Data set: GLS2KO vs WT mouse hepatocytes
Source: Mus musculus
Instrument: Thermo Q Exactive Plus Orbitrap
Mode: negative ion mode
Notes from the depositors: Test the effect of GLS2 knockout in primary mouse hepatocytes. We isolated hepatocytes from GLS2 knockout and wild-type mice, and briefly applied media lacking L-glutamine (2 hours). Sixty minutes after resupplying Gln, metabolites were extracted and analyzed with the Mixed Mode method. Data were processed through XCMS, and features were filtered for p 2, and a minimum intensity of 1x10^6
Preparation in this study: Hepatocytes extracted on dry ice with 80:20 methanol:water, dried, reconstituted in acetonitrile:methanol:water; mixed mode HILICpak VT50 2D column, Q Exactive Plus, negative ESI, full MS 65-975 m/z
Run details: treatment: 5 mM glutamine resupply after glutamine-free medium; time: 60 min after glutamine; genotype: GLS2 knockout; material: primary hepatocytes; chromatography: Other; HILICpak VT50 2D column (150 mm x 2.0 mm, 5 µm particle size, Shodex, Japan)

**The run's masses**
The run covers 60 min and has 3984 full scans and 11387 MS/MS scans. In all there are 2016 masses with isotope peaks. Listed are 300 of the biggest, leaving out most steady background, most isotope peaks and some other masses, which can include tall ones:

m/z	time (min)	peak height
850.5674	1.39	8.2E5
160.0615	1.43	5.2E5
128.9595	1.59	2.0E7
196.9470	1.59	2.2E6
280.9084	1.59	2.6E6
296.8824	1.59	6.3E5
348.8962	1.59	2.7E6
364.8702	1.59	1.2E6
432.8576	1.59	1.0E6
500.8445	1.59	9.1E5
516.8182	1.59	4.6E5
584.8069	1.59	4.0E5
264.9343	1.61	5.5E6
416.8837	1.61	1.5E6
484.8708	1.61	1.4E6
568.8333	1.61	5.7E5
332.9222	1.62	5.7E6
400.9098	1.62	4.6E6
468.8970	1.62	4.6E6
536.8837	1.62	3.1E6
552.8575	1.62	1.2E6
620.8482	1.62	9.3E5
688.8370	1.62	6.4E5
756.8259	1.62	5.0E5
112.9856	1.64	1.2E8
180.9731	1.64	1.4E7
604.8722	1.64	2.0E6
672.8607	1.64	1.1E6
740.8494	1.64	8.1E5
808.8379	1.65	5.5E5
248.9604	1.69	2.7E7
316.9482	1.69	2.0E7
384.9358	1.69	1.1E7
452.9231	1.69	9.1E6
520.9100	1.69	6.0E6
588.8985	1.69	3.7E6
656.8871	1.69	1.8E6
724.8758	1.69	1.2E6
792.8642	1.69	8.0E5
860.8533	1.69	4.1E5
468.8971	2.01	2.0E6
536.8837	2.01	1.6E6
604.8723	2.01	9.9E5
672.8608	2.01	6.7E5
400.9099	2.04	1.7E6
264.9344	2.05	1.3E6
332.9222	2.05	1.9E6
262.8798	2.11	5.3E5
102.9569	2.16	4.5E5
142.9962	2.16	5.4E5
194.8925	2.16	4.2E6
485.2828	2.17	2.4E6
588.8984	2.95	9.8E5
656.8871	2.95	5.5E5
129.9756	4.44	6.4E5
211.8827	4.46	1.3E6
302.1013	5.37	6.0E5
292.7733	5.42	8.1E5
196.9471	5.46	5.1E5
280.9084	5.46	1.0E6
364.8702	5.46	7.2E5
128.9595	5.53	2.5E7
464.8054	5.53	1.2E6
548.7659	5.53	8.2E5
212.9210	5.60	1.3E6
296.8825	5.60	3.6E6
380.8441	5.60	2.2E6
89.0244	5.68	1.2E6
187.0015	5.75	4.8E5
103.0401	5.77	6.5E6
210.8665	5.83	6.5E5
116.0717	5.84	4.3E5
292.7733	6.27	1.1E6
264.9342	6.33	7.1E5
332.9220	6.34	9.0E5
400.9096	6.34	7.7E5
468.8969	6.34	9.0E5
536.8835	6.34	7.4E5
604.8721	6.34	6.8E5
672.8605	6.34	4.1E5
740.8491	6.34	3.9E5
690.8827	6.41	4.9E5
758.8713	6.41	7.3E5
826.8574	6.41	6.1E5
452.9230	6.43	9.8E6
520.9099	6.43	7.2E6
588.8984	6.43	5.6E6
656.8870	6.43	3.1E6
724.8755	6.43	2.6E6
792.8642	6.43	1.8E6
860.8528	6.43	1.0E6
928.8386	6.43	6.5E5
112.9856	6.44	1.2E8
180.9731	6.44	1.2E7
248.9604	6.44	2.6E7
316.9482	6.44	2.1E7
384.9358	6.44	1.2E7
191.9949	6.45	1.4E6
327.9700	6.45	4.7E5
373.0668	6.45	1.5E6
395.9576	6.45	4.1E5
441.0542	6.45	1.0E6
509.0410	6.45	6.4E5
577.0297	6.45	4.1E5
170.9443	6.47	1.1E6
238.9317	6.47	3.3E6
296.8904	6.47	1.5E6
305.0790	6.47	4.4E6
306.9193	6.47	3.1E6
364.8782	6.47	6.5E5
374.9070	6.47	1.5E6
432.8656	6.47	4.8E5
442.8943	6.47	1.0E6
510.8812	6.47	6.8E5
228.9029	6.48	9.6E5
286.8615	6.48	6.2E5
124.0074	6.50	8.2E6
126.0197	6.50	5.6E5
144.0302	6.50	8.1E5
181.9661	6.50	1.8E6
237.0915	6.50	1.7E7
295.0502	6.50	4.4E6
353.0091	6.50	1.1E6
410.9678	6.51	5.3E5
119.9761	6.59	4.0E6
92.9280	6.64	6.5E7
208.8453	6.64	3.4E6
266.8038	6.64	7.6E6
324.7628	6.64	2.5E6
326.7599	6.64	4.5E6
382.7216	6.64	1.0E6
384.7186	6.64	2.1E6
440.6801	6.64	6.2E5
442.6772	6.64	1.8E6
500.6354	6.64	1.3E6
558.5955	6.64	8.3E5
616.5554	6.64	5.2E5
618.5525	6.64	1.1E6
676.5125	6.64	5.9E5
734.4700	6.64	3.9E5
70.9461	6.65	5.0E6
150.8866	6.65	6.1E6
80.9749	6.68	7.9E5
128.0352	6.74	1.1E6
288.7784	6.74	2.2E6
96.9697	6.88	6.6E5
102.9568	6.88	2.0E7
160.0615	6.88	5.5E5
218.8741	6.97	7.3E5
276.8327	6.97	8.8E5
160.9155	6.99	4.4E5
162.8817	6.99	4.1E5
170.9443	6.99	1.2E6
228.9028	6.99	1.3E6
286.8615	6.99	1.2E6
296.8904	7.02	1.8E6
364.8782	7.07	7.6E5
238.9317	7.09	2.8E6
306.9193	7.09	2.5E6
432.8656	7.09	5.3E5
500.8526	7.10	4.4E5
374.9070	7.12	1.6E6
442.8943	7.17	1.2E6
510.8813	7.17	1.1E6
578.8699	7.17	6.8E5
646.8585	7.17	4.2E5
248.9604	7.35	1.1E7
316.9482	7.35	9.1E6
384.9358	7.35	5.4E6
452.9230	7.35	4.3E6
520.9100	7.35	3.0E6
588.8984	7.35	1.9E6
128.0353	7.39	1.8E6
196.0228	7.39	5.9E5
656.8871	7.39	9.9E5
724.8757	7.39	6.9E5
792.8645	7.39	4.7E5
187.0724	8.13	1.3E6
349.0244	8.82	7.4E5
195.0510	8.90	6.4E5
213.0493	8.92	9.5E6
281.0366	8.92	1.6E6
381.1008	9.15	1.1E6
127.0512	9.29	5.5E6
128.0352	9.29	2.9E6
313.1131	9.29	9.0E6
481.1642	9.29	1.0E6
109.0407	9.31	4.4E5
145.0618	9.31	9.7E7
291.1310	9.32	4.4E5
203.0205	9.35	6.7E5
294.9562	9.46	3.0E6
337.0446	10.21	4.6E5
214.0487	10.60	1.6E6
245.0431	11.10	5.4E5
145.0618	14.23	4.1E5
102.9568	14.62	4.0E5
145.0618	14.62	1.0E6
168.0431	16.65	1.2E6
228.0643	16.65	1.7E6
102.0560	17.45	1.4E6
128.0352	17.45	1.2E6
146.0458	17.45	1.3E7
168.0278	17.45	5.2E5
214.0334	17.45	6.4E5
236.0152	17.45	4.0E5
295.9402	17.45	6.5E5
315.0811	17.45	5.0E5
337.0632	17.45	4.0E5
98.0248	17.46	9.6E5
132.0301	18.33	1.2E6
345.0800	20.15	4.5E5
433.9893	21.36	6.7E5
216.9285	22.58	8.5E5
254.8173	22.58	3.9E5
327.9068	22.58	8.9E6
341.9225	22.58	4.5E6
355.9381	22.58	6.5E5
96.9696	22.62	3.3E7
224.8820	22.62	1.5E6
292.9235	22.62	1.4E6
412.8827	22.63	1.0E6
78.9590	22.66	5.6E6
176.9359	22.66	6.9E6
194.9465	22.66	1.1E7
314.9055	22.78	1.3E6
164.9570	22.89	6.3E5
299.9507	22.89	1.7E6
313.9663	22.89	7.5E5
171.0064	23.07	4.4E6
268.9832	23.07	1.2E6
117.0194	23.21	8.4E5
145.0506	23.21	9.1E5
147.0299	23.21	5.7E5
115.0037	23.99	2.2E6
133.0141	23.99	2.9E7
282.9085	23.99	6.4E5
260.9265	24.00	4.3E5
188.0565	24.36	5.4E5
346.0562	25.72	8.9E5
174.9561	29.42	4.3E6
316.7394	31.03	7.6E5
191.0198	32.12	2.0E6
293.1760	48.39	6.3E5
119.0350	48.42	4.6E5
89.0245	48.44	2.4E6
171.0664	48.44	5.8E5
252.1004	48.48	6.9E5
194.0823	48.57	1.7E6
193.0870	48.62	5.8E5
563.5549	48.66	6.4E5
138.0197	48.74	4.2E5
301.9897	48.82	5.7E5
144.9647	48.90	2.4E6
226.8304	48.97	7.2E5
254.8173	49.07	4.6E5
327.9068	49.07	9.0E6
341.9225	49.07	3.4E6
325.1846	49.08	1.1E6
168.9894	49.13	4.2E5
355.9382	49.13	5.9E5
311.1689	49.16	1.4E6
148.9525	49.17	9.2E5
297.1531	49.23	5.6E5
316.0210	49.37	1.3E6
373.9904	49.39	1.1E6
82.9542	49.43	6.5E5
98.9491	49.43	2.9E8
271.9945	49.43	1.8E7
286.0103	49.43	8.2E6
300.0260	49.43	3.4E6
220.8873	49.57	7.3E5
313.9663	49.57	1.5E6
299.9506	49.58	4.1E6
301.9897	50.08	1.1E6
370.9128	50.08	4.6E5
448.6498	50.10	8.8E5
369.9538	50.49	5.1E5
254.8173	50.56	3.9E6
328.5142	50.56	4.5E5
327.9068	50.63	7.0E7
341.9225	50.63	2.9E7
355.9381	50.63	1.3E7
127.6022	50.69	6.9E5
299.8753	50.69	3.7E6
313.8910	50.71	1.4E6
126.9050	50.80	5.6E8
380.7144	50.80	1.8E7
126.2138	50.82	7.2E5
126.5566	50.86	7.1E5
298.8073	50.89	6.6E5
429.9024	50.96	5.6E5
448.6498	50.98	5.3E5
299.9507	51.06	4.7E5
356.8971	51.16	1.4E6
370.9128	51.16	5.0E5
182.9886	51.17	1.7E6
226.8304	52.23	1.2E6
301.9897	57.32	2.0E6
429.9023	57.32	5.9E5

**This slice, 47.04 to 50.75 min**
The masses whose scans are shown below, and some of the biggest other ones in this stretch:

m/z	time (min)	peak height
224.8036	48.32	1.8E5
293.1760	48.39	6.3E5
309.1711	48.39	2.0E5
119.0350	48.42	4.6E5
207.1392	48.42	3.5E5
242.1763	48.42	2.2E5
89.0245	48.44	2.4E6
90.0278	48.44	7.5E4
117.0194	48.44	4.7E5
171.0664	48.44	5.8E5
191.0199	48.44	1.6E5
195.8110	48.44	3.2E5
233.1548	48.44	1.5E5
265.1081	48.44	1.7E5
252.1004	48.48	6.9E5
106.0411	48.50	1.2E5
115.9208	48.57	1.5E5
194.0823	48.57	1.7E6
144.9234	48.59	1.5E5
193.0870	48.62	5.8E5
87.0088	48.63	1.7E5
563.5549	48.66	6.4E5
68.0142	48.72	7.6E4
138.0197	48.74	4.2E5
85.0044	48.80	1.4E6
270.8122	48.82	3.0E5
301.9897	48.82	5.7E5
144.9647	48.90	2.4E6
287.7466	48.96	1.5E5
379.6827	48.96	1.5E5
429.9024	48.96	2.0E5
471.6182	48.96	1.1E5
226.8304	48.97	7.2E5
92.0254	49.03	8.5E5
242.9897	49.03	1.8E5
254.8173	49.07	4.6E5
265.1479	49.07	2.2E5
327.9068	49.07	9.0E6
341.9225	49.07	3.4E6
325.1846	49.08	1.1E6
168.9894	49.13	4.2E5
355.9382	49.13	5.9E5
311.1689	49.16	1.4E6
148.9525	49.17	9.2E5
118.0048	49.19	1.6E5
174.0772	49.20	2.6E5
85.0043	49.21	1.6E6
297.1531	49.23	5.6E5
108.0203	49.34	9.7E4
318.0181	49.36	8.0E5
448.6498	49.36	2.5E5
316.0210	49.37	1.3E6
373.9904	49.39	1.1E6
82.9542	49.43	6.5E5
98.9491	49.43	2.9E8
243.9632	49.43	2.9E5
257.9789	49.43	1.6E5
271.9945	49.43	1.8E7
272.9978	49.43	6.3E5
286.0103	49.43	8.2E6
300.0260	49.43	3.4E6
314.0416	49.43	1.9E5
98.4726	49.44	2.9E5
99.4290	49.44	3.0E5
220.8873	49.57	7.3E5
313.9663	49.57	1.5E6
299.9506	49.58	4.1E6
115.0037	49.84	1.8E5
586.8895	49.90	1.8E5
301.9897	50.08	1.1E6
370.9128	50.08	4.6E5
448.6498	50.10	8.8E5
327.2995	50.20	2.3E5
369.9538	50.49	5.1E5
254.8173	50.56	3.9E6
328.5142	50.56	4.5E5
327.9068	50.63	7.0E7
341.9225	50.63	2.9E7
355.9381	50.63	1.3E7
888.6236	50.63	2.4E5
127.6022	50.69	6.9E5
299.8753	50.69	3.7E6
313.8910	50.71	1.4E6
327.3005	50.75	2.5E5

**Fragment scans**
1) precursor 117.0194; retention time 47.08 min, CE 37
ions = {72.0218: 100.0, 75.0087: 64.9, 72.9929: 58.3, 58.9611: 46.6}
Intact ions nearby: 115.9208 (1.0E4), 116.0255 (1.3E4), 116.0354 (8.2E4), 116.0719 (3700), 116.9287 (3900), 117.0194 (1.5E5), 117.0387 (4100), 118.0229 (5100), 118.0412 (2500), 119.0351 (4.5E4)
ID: The ion is C4H5O4-.
Peak formulas, by exact mass:
m/z 72.9929 C2HO3-
m/z 75.0087 C2H3O3-
Candidates for C4H6O4 [M-H]-, with the chance of each:
2-acetyloxyacetic acid, CC(=O)OCC(=O)O (0.14)
Erythronolactone, O=C1OCC(O)C1O (0.06)
Diacetyl peroxide, CC(=O)OOC(C)=O (0.05)
not listed (0.75)

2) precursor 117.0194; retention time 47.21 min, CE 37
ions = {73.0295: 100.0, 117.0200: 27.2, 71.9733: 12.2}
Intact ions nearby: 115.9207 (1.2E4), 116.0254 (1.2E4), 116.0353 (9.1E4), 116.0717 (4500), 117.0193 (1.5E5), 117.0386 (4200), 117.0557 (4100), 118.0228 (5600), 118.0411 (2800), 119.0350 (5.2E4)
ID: C4H5O4-; most likely C4H6O4 as [M-H]-. No structure assigned.
Peak formulas, by exact mass:
m/z 73.0295 C3H5O2-
m/z 117.0200 precursor
Candidates for C4H6O4 [M-H]-, with the chance of each:
Succinic acid, O=C(O)CCC(=O)O (0.08)
CC(O)C(=O)C(=O)O (0.07)
Methylmalonic acid, CC(C(=O)O)C(=O)O (0.03)
not listed (0.82)

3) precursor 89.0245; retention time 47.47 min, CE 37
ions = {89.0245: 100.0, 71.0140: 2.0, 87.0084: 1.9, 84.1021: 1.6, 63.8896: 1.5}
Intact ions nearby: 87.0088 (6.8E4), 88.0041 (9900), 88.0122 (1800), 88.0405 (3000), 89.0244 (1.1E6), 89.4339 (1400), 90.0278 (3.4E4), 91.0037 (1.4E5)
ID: C3H5O3-; most likely C3H6O3 as [M-H]-. No structure assigned.

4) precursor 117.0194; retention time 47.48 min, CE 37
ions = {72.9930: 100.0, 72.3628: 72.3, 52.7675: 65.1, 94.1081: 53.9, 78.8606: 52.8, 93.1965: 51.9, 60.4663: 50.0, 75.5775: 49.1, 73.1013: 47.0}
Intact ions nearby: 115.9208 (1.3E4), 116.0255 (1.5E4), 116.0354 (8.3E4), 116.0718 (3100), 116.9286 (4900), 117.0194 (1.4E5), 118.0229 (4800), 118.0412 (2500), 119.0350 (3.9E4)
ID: The ion is C4H5O4-. Some main peaks are unassigned, so the spectrum may be mixed.

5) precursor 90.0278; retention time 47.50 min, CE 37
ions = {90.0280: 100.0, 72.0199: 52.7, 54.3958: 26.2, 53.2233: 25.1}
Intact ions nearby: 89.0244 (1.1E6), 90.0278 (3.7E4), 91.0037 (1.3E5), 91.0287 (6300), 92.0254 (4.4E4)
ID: The ion is C3H5O3-. What was isolated is the M+1 isotope of that ion.

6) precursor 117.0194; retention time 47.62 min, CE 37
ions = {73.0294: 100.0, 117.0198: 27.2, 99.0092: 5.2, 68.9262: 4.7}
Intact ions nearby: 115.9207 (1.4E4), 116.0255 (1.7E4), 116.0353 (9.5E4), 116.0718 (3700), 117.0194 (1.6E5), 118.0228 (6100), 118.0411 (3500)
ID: C4H5O4-; most likely C4H6O4 as [M-H]-. No structure assigned.
Peak formulas, by exact mass:
m/z 73.0294 C3H5O2-
m/z 99.0092 C4H3O3-
m/z 117.0198 precursor
Candidates for C4H6O4 [M-H]-, with the chance of each:
Succinic acid, O=C(O)CCC(=O)O (0.48)
Methylmalonic acid, CC(C(=O)O)C(=O)O (0.06)
CC(O)C(=O)C(=O)O (0.05)
not listed (0.41)

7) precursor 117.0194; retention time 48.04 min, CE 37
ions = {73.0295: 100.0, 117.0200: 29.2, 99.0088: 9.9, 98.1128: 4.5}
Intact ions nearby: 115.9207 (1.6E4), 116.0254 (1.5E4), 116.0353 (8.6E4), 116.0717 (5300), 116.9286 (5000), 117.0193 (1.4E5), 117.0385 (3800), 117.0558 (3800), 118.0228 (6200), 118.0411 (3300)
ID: C4H5O4-; most likely C4H6O4 as [M-H]-. No structure assigned.
Peak formulas, by exact mass:
m/z 73.0295 C3H5O2-
m/z 99.0088 C4H3O3-
m/z 117.0200 precursor
Candidates for C4H6O4 [M-H]-, with the chance of each:
Succinic acid, O=C(O)CCC(=O)O (0.41)
Methylmalonic acid, CC(C(=O)O)C(=O)O (0.06)
CC(O)C(=O)C(=O)O (0.06)
not listed (0.47)

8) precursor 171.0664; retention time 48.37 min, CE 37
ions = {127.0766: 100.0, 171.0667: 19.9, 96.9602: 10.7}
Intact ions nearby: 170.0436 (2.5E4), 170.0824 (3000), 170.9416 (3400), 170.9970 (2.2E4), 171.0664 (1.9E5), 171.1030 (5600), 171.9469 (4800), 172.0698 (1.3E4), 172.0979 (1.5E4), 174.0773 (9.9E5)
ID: C8H11O4-; most likely C8H12O4 as [M-H]-. No structure assigned.
Peak formulas, by exact mass:
m/z 127.0766 C7H11O2-
m/z 171.0667 precursor
Candidates for C8H12O4 [M-H]-, with the chance of each:
1,4-Cyclohexanedicarboxylic acid, O=C(O)C1CCC(C(=O)O)CC1 (0.36)
not listed (0.64)

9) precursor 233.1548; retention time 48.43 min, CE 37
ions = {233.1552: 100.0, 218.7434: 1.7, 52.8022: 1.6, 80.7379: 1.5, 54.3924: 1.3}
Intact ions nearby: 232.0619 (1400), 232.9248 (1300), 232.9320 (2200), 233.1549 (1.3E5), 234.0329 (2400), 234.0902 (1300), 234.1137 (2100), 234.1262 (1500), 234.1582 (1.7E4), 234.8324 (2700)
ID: Best ion formula, uncertain: C15H21O2-. This ion alone may not settle the call.

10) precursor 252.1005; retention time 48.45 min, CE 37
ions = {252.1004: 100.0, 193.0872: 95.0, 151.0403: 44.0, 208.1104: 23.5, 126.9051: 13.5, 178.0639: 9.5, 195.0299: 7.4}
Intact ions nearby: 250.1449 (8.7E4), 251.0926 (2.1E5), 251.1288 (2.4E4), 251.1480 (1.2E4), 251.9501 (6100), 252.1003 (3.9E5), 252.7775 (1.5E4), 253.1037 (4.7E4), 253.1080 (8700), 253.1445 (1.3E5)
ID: Tentative formulas, best first: C9H19NO5P- 0.35. Precursor loses CO2 to 208.1104.

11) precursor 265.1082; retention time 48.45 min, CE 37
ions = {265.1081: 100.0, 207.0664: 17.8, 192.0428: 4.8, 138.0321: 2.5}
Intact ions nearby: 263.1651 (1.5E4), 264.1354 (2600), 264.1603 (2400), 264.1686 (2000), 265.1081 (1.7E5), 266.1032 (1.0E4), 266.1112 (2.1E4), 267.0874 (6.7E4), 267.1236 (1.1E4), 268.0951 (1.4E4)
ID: The ion is C14H17O5-.
Peak formulas, by exact mass:
m/z 138.0321 C7H6O3-•
m/z 192.0428 C10H8O4-•
m/z 207.0664 C11H11O4-
m/z 265.1081 precursor

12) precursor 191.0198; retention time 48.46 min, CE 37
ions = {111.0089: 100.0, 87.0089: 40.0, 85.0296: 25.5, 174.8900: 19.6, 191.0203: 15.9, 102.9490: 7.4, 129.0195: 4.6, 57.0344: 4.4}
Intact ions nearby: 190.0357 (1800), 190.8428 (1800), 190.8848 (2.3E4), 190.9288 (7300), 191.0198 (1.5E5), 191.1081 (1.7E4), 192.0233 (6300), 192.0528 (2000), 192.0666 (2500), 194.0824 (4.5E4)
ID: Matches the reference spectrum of Citric acid. Formula C6H8O7, ion [M-H]-, structure C(=O)(O)CC(O)(CC(=O)O)C(=O)O.
Peak formulas, by exact mass:
m/z 57.0344 C3H5O-
m/z 85.0296 C4H5O2-
m/z 87.0089 C3H3O3-
m/z 111.0089 C5H3O3-
m/z 129.0195 C5H5O4-
m/z 191.0203 precursor

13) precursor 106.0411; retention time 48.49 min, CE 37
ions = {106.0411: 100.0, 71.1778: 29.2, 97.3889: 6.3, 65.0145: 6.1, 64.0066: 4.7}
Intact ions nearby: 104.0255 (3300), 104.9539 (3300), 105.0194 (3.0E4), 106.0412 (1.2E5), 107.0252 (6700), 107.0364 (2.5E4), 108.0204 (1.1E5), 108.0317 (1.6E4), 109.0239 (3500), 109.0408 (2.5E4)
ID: Best ion formula, uncertain: C5H4N3-. May be an in-source fragment.

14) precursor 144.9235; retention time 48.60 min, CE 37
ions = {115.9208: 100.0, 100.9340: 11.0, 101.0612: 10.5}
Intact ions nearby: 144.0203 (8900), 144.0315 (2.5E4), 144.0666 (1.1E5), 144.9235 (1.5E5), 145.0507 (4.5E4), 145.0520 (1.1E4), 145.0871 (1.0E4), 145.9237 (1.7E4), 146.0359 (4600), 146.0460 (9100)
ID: Reads as inorganic or metal-containing ion.

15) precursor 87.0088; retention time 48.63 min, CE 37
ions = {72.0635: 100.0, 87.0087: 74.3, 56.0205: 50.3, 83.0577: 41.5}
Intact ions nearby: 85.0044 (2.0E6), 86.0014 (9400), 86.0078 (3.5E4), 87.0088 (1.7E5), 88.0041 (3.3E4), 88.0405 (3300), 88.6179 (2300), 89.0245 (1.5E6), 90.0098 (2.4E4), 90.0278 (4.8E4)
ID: The ion is C3H3O3-. Some main peaks are unassigned, so the spectrum may be mixed.

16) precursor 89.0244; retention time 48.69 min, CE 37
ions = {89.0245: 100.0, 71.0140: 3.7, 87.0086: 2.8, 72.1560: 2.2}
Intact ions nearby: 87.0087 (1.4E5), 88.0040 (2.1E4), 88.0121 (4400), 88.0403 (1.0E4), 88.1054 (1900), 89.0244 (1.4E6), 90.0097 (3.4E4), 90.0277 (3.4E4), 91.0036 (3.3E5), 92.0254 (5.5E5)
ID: The ion is C3H5O3-. A better scan would help confirm this.

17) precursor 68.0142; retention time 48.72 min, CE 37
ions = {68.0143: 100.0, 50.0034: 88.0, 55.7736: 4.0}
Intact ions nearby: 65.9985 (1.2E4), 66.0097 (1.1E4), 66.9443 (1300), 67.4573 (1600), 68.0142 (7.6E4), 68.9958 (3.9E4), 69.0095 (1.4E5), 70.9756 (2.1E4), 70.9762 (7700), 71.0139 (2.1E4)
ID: The ion is C3H2NO-. This ion alone may not settle the call.
Peak formulas, by exact mass:
m/z 50.0034 C3N-
m/z 68.0143 precursor

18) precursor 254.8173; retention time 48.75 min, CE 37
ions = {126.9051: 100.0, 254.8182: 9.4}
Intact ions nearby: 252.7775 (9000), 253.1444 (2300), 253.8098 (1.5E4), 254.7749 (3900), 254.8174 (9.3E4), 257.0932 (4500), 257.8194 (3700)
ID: Reads as inorganic or metal-containing ion.

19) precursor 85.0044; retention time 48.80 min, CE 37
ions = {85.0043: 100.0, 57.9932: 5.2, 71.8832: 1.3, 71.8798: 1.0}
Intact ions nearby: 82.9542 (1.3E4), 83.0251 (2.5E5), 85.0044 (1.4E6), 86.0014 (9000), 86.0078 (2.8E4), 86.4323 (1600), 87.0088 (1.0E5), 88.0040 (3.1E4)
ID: C2HN2O2-; most likely C2H2N2O2 as [M-H]-. No structure assigned.
Peak formulas, by exact mass:
m/z 57.9932 CNO2-
m/z 85.0043 precursor
Candidates for C2H2N2O2 [M-H]-, with the chance of each:
1-cyano-N-hydroxyformamide, N#CC(=O)NO (0.28)
not listed (0.72)

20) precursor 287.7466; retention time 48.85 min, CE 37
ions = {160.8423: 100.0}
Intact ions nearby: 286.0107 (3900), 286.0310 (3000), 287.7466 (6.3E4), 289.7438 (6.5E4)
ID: Reads as inorganic or metal-containing ion.

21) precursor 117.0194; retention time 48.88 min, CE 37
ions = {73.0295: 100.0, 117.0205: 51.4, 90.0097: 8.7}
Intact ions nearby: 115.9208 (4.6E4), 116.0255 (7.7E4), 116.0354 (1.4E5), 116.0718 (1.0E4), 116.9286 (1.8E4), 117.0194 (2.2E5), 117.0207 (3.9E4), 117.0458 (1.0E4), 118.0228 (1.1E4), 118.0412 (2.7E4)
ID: The ion is C4H5O4-.
Peak formulas, by exact mass:
m/z 73.0295 C3H5O2-
m/z 117.0205 precursor

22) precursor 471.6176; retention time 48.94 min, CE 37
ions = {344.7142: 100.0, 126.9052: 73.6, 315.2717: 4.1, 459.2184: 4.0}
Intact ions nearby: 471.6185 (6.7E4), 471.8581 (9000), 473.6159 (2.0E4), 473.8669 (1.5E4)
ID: Reads as inorganic or metal-containing ion.

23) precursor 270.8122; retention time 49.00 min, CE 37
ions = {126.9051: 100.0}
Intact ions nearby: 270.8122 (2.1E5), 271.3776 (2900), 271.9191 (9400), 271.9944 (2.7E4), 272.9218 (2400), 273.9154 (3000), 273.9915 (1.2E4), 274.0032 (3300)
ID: Reads as inorganic or metal-containing ion.

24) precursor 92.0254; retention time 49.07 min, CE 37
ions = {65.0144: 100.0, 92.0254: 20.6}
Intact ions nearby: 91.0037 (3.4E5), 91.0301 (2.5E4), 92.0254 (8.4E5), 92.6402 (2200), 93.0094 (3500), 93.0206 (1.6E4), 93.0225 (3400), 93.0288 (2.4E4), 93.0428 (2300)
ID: The ion is C4H2N3-. Likely class: Organonitrogen compounds. May be an in-source fragment.
Peak formulas, by exact mass:
m/z 65.0144 C3HN2-
m/z 92.0254 precursor

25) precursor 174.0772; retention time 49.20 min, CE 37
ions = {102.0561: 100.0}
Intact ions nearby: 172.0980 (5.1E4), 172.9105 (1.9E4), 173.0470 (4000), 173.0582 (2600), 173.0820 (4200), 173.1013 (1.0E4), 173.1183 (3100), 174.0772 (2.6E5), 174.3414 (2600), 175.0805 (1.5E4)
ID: C7H12NO4-; most likely C7H13NO4 as [M-H]-. No structure assigned.
Peak formulas, by exact mass:
m/z 102.0561 C4H8NO2-

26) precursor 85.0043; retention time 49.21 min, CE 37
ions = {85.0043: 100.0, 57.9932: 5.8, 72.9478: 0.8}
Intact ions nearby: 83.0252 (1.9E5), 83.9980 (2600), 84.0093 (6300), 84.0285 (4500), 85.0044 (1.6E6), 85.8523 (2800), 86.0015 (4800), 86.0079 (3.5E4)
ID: C2HN2O2-; most likely C2H2N2O2 as [M-H]-. No structure assigned.
Peak formulas, by exact mass:
m/z 57.9932 CNO2-
m/z 85.0043 precursor

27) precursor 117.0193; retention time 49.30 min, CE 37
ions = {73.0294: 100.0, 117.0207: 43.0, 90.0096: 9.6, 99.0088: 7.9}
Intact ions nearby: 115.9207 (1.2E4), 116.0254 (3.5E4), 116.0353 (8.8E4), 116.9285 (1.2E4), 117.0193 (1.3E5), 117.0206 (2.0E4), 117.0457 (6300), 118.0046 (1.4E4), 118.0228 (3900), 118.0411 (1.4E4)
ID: The ion is C4H5O4-.
Peak formulas, by exact mass:
m/z 73.0294 C3H5O2-
m/z 99.0088 C4H3O3-
m/z 117.0207 precursor

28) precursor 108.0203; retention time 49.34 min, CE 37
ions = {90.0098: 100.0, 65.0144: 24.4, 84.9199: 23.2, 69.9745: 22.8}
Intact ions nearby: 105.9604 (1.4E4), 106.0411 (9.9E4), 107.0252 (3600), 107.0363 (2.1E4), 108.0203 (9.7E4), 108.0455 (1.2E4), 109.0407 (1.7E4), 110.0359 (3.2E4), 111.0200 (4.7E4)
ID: C4H2N3O-; most likely C4H3N3O as [M-H]-. No structure assigned.
Peak formulas, by exact mass:
m/z 65.0144 C3HN2-
m/z 90.0098 C4N3-

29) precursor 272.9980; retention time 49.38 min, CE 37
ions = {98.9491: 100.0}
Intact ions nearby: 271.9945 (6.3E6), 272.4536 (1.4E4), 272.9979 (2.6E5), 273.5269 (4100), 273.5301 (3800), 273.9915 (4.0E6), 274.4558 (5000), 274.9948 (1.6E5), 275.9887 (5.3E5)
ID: Reads as inorganic or metal-containing ion.

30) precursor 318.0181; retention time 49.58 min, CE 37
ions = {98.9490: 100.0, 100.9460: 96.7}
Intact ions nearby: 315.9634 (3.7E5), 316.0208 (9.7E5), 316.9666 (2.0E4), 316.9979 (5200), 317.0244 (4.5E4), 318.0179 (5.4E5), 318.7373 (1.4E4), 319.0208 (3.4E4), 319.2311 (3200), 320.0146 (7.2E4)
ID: Reads as inorganic or metal-containing ion.

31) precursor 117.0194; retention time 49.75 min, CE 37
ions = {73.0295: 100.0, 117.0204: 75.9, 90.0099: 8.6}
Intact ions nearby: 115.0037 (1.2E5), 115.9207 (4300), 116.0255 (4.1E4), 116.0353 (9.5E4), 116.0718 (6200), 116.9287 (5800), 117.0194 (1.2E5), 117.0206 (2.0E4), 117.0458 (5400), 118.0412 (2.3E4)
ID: The ion is C4H5O4-.
Peak formulas, by exact mass:
m/z 73.0295 C3H5O2-
m/z 117.0204 precursor

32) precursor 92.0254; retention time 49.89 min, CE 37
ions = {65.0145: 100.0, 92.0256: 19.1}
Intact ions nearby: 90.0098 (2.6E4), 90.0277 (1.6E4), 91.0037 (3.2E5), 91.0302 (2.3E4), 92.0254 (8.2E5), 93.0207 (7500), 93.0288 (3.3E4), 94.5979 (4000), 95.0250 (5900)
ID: The ion is C4H2N3-. Likely class: Organonitrogen compounds. May be an in-source fragment.
Peak formulas, by exact mass:
m/z 65.0145 C3HN2-
m/z 92.0256 precursor

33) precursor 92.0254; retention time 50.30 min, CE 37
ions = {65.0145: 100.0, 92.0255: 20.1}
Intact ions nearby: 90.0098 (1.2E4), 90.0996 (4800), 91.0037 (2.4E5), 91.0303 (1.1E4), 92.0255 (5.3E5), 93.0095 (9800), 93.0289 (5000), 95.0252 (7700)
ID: The ion is C4H2N3-. May be an in-source fragment.
Peak formulas, by exact mass:
m/z 65.0145 C3HN2-
m/z 92.0255 precursor

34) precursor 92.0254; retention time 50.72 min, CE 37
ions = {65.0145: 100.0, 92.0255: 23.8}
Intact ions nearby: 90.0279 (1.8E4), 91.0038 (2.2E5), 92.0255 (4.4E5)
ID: Best ion formula, uncertain: C4H2N3-. May be an in-source fragment.
Peak formulas, by exact mass:
m/z 65.0145 C3HN2-
m/z 92.0255 precursor

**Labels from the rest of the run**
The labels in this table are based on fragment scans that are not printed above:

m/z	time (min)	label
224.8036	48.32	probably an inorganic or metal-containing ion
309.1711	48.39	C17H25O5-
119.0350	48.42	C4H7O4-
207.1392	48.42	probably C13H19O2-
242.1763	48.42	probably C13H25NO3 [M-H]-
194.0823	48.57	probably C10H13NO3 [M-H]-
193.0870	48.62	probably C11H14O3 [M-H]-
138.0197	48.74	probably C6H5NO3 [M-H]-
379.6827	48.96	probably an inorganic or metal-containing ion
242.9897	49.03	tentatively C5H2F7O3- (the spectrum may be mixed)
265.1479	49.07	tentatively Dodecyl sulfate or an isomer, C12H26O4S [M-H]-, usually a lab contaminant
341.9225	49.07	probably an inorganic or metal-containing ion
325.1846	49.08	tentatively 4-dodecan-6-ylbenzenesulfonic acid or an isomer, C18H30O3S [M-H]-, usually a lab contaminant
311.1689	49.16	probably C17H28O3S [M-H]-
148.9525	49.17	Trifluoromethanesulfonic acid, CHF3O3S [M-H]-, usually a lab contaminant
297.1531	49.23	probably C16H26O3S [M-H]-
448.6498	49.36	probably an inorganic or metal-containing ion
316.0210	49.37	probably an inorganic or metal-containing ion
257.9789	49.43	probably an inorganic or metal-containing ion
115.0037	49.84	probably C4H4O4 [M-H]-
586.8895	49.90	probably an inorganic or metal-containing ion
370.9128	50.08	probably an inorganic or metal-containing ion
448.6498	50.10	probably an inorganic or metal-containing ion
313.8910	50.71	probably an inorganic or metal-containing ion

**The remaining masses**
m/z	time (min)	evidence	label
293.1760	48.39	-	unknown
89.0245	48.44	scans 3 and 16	probably C3H6O3 [M-H]-
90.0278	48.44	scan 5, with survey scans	probably an isotope peak of 89.0245
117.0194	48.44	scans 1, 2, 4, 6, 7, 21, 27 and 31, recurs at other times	probably C4H6O4 [M-H]- (perhaps background, or a peak's tail)
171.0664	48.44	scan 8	probably C8H12O4 [M-H]-
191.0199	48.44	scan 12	putatively Citric acid, C6H8O7 [M-H]-
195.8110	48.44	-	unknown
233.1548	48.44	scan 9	tentatively C15H21O2-
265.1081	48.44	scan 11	C14H17O5-
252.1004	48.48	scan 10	unknown
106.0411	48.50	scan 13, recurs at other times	tentatively C5H4N3- (perhaps background, or a peak's tail)
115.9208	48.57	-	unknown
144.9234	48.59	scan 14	probably an inorganic or metal-containing ion
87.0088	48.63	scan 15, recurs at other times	probably C3H3O3- (the spectrum may be mixed) (perhaps background, or a peak's tail)
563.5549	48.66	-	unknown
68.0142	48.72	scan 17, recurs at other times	probably C3H2NO- (perhaps background, or a peak's tail)
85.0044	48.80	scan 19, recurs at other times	probably C2H2N2O2 [M-H]- (perhaps background, or a peak's tail)
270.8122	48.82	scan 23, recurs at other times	probably an inorganic or metal-containing ion (perhaps background, or a peak's tail)
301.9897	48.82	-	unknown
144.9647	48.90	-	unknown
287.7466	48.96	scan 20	probably an inorganic or metal-containing ion
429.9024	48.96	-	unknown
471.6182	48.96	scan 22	probably an inorganic or metal-containing ion
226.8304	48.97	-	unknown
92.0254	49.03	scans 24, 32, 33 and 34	C4H2N3-
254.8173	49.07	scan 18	probably an inorganic or metal-containing ion
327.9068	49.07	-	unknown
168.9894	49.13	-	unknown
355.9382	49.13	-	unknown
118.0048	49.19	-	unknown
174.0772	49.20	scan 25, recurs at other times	probably C7H13NO4 [M-H]- (perhaps background, or a peak's tail)
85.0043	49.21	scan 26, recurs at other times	probably C2H2N2O2 [M-H]- (perhaps background, or a peak's tail)
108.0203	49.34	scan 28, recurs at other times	probably C4H3N3O [M-H]- (perhaps background, or a peak's tail)
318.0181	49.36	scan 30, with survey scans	probably an isotope peak of 316.0210
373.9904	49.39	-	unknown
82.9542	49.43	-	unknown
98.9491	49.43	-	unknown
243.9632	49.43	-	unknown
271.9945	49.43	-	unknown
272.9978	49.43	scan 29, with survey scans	probably an isotope peak of 271.9945
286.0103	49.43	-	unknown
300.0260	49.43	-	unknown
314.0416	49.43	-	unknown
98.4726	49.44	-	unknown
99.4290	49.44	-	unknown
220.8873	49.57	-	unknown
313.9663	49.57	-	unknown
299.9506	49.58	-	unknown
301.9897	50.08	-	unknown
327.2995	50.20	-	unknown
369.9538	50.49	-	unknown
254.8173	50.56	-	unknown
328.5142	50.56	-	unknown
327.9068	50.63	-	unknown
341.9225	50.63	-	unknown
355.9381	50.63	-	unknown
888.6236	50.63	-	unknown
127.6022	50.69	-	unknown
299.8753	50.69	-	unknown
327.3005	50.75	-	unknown